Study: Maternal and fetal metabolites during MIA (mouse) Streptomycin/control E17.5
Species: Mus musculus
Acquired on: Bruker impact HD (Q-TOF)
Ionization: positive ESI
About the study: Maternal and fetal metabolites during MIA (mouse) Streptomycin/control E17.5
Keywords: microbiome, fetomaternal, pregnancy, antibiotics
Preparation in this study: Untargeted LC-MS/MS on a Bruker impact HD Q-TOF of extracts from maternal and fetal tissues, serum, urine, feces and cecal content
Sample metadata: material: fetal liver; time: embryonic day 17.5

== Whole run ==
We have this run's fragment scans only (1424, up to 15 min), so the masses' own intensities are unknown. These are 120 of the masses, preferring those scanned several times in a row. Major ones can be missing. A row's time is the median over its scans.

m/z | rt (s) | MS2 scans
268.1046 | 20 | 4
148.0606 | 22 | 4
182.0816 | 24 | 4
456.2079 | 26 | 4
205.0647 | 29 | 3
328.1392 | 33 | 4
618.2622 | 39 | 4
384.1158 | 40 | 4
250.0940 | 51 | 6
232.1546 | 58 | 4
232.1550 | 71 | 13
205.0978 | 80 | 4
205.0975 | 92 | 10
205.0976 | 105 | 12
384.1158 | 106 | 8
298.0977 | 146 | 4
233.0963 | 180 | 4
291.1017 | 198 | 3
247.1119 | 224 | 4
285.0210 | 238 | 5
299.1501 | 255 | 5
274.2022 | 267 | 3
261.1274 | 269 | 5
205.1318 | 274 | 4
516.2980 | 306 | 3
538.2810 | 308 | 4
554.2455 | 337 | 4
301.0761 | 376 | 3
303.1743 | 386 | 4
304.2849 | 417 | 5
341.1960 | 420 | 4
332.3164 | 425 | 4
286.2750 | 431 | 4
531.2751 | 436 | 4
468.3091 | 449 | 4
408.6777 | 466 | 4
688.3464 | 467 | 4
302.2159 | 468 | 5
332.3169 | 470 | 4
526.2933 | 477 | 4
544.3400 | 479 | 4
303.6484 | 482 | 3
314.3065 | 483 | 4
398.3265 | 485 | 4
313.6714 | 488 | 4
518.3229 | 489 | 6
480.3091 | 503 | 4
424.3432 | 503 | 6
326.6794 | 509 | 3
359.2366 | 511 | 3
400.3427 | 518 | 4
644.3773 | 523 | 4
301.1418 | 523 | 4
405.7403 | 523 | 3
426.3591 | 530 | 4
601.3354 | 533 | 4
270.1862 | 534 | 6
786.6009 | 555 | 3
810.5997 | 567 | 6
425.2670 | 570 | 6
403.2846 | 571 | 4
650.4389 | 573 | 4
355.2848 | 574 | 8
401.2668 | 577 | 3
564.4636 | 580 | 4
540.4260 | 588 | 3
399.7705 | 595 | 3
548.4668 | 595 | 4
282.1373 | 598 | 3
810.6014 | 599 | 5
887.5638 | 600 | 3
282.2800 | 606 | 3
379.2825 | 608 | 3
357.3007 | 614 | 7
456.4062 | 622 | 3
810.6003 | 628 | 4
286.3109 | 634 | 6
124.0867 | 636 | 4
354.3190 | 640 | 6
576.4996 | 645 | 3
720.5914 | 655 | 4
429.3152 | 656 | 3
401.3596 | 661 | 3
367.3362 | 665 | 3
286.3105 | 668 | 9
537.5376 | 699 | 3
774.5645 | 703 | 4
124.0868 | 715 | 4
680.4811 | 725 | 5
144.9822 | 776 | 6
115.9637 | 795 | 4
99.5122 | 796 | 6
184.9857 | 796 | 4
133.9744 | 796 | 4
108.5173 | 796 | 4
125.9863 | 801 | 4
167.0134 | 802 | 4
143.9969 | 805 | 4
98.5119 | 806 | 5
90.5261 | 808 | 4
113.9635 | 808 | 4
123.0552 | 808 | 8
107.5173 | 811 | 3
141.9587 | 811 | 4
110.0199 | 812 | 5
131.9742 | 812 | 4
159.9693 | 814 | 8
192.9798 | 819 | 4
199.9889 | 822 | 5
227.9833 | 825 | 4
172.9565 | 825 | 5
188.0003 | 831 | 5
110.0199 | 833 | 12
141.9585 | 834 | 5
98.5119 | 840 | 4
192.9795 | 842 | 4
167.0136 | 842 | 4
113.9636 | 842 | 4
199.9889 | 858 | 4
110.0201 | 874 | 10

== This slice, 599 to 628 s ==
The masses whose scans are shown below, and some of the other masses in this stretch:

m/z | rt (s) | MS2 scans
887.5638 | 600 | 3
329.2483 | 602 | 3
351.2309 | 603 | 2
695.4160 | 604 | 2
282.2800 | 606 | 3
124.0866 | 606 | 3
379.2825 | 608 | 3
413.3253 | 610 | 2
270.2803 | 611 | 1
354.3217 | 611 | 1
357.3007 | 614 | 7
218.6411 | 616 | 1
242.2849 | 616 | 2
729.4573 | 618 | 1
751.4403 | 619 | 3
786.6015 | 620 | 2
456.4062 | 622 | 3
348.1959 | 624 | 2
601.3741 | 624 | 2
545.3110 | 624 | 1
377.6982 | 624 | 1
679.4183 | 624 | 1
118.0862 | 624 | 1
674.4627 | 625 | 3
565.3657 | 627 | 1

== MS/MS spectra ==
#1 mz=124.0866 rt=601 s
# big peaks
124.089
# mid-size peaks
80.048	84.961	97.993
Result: Ion formula C6H10N3+; adduct and structure open. A better scan would help confirm this.

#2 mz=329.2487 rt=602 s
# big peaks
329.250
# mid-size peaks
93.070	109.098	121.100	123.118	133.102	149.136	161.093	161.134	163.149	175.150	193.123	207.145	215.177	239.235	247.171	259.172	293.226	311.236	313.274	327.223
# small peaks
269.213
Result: Ion formula probably C22H33O2+.

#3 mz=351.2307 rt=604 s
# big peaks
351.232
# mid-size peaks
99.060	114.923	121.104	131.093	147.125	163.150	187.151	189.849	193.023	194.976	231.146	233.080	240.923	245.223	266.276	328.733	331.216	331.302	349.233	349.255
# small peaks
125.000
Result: Ion formula probably C22H32NaO2+. This ion alone may not settle the call.

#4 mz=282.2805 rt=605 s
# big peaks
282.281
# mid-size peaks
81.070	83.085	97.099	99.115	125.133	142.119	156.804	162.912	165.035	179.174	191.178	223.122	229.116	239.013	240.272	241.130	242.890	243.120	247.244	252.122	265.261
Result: Ion formula C18H36NO+; adduct and structure open. A better scan would help confirm this.

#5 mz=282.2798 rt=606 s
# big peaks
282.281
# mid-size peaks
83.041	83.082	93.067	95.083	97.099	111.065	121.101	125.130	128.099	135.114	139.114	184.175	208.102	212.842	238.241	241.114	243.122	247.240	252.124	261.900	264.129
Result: Ion formula probably C18H36NO+.

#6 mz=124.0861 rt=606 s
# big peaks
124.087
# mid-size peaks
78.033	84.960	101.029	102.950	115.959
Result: Ion formula probably C6H10N3+. A better scan would help confirm this.

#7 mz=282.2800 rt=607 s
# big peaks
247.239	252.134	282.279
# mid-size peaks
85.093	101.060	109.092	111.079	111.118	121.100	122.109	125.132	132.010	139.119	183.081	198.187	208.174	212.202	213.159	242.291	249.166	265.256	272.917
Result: Ion C18H36NO+, likely [M+H]+ of C18H35NO; structure open.

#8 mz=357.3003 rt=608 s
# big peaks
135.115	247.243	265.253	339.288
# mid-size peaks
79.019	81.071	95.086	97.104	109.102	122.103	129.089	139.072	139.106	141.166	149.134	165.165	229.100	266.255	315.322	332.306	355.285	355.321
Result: Ion C21H41O4+, likely [M+H]+ of C21H40O4; structure open. Estimated probability 0.77.
Assigned peaks: 79.019: C5H3O+ | 81.071: C6H9+ | 95.086: C7H11+ | 109.102: C8H13+ | 135.115: C10H15+ | 247.243: C18H31+ | 265.253: C18H33O+ (C3H8O3 lost) | 339.288: C21H39O3+ (H2O lost)

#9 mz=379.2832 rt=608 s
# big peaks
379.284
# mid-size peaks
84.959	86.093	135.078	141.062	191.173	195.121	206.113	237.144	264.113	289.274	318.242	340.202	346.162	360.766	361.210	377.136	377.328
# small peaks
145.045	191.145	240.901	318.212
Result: Ion formula C21H40NaO4+; adduct and structure open. This ion alone may not settle the call.

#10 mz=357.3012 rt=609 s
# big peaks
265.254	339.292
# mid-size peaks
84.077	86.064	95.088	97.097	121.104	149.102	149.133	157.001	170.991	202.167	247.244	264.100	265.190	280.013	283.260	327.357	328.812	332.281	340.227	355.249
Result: Ion formula C21H41O4+; adduct and structure open. Some main peaks are unassigned, so the spectrum may be mixed.

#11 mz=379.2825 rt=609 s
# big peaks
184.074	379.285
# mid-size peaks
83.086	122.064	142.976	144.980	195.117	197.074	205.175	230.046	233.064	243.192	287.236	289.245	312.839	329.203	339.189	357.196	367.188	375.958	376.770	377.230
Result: Low-mass fragments fit 83.086 C6H11+.

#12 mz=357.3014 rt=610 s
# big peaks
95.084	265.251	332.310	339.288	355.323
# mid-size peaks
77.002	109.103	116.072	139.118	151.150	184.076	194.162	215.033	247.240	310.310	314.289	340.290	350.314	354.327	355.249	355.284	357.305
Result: Ion C21H41O4+, likely [M+H]+ of C21H40O4; structure open. Some main peaks are unassigned, so the spectrum may be mixed.

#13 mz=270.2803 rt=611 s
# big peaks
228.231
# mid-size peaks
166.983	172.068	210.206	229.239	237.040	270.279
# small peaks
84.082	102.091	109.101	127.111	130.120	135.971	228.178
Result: Ion C17H36NO+, likely [M+H]+ of C17H35NO; structure open. Estimated probability 0.86.
Structure candidates for C17H35NO [M+H]+, most likely first: 0.10 N-(propan-2-yl)tetradecanamide, CCCCCCCCCCCCCC(=O)NC(C)C | 0.04 N,N-dimethylpentadecanamide, CCCCCCCCCCCCCCC(=O)N(C)C | 0.86 other
Assigned peaks: 228.231: C14H30NO+ (C3H6 lost) | 270.279: C17H36NO+ precursor

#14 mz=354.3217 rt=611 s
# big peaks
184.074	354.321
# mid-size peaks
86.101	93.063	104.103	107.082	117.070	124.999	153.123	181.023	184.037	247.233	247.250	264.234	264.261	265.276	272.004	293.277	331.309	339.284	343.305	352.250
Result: Low-mass fragments fit 117.070 C9H9+.

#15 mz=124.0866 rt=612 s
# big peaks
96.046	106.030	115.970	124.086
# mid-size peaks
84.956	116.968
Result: Ion formula probably C6H10N3+.

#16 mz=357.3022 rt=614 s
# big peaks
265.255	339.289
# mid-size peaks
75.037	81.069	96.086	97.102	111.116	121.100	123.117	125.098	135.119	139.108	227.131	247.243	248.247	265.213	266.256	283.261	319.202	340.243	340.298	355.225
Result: Ion formula C21H41O4+; adduct and structure open. Estimated probability 1.00.
Assigned peaks: 81.069: C6H9+ | 97.102: C7H13+ | 111.116: C8H15+ | 121.100: C9H13+ | 123.117: C9H15+ | 247.243: C18H31+ | 283.261: C18H35O2+ (C3H6O2 lost) | 339.289: C21H39O3+ (H2O lost)

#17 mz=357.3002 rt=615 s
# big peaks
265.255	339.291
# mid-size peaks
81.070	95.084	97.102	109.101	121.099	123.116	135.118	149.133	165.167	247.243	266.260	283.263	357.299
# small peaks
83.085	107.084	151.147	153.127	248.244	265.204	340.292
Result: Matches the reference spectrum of MG 18:1: C21H40O4, ion [M+H]+.
Assigned peaks: 81.070: C6H9+ | 83.085: C6H11+ | 97.102: C7H13+ | 109.101: C8H13+ | 123.116: C9H15+ | 135.118: C10H15+ | 149.133: C11H17+ | 151.147: C11H19+ | 153.127: C10H17O+ | 247.243: C18H31+ | 265.255: C18H33O+ (C3H8O3 lost) | 283.263: C18H35O2+ (C3H6O2 lost) | 339.291: C21H39O3+ (H2O lost) | 357.299: C21H41O4+ precursor

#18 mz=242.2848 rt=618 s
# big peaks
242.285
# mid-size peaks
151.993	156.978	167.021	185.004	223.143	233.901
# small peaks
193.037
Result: Ion formula probably C16H36N+.

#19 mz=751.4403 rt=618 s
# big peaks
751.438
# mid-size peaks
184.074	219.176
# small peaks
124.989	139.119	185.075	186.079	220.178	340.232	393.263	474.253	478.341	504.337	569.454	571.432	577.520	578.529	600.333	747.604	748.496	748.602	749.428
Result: Not annotated.

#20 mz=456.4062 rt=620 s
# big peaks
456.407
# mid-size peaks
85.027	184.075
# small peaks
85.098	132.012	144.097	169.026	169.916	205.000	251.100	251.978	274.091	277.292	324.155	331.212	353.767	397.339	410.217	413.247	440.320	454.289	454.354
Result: Ion formula probably C27H54NO4+. A better scan would help confirm this.

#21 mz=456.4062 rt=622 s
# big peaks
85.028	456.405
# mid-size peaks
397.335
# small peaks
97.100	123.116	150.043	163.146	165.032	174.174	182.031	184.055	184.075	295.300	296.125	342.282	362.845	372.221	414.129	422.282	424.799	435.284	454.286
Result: Ion formula probably C27H54NO4+. Estimated probability 0.78. Class: Fatty Acyls.
Assigned peaks: 85.028: C4H5O2+ | 97.100: C7H13+ | 123.116: C9H15+ | 295.300: C20H39O+ | 456.405: C27H54NO4+ precursor

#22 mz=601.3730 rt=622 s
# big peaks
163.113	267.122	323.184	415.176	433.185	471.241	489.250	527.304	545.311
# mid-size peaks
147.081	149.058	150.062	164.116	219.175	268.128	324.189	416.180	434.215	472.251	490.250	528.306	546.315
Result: Ion formula probably C35H53O8+. Estimated probability 0.55.
Structure candidates for C35H52O8 [M+H]+, most likely first: 0.13 CC(C)(C)c1cc(CCC(=O)OCC(CO)(CO)COC(=O)CCc2cc(C(C)(C)C)c(O)c(C(C)(C)C)c2)ccc1O (in silico) | 0.87 other
Assigned peaks: 147.081: C10H11O+ | 149.058: C9H9O2+ | 163.113: C11H15O+ | 219.175: C15H23O+ | 267.122: C14H19O5+ | 323.184: C18H27O5+ | 415.176: C23H27O7+ | 433.185: C23H29O8+ | 471.241: C27H35O7+ | 489.250: C27H37O8+ | 527.304: C31H43O7+ (C4H10O lost) | 545.311: C31H45O8+ (C4H8 lost)

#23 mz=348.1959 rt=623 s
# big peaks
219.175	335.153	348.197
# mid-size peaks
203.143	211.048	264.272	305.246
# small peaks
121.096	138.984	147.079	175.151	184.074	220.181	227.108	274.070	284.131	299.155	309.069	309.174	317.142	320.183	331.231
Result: Low-mass fragments fit 121.096 C4H13N2O2+.

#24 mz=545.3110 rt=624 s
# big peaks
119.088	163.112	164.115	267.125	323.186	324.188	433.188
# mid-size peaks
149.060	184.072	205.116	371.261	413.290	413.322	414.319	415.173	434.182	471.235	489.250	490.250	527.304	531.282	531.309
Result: Ion formula probably C31H45O8+. Estimated probability 0.80.
Structure candidates for C31H44O8 [M+H]+, most likely first: 0.22 CC(C)(C)c1cc(CCC(=O)OCC(CO)(CO)COC(=O)CCc2ccc(O)c(C(C)(C)C)c2)ccc1O | 0.78 other
Assigned peaks: 149.060: C9H9O2+ | 163.112: C11H15O+ | 323.186: C18H27O5+ | 371.261: C24H35O3+ | 413.290: C23H41O6+ | 415.173: C23H27O7+ | 433.188: C23H29O8+ | 471.235: C27H35O7+ (C4H10O lost) | 489.250: C27H37O8+ (C4H8 lost) | 527.304: C31H43O7+ (H2O lost)

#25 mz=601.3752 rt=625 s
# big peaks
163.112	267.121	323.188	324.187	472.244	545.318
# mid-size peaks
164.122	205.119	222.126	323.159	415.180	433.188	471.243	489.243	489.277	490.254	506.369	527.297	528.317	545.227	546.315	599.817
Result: Ion C35H53O8+, likely [M+H]+ of C35H52O8; structure open. Estimated probability 0.74. Class: Benzene and substituted derivatives. A better scan would help confirm this.
Assigned peaks: 163.112: C11H15O+ | 267.121: C14H19O5+ | 323.188: C18H27O5+ | 433.188: C23H29O8+ | 527.297: C31H43O7+ (C4H10O lost)

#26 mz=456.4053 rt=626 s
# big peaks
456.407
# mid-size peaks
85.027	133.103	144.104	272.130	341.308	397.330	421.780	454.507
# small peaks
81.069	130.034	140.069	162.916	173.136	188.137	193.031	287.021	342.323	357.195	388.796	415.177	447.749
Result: Ion formula probably C27H54NO4+.

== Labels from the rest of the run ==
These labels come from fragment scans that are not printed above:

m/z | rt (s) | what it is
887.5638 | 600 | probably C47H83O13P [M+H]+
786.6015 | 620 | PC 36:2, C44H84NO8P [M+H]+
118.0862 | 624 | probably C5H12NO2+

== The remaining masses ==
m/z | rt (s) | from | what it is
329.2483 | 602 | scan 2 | tentatively C22H33O2+
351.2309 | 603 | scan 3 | tentatively C22H32NaO2+
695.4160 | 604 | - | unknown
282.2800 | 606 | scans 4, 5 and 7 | probably C18H35NO [M+H]+
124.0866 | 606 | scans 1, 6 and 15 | probably C6H10N3+
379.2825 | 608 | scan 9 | probably C21H40NaO4+
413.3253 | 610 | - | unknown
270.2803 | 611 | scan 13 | probably C17H35NO [M+H]+
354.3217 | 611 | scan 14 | unknown
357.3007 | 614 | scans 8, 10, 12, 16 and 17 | putatively MG 18:1, C21H40O4 [M+H]+
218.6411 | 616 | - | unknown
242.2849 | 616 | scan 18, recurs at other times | tentatively C16H36N+ (perhaps background, or a peak's tail)
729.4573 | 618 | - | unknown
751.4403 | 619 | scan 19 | unknown
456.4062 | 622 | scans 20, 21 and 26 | tentatively C27H54NO4+
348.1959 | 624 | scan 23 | unknown
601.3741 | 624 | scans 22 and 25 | probably C35H52O8 [M+H]+
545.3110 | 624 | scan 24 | tentatively C31H45O8+
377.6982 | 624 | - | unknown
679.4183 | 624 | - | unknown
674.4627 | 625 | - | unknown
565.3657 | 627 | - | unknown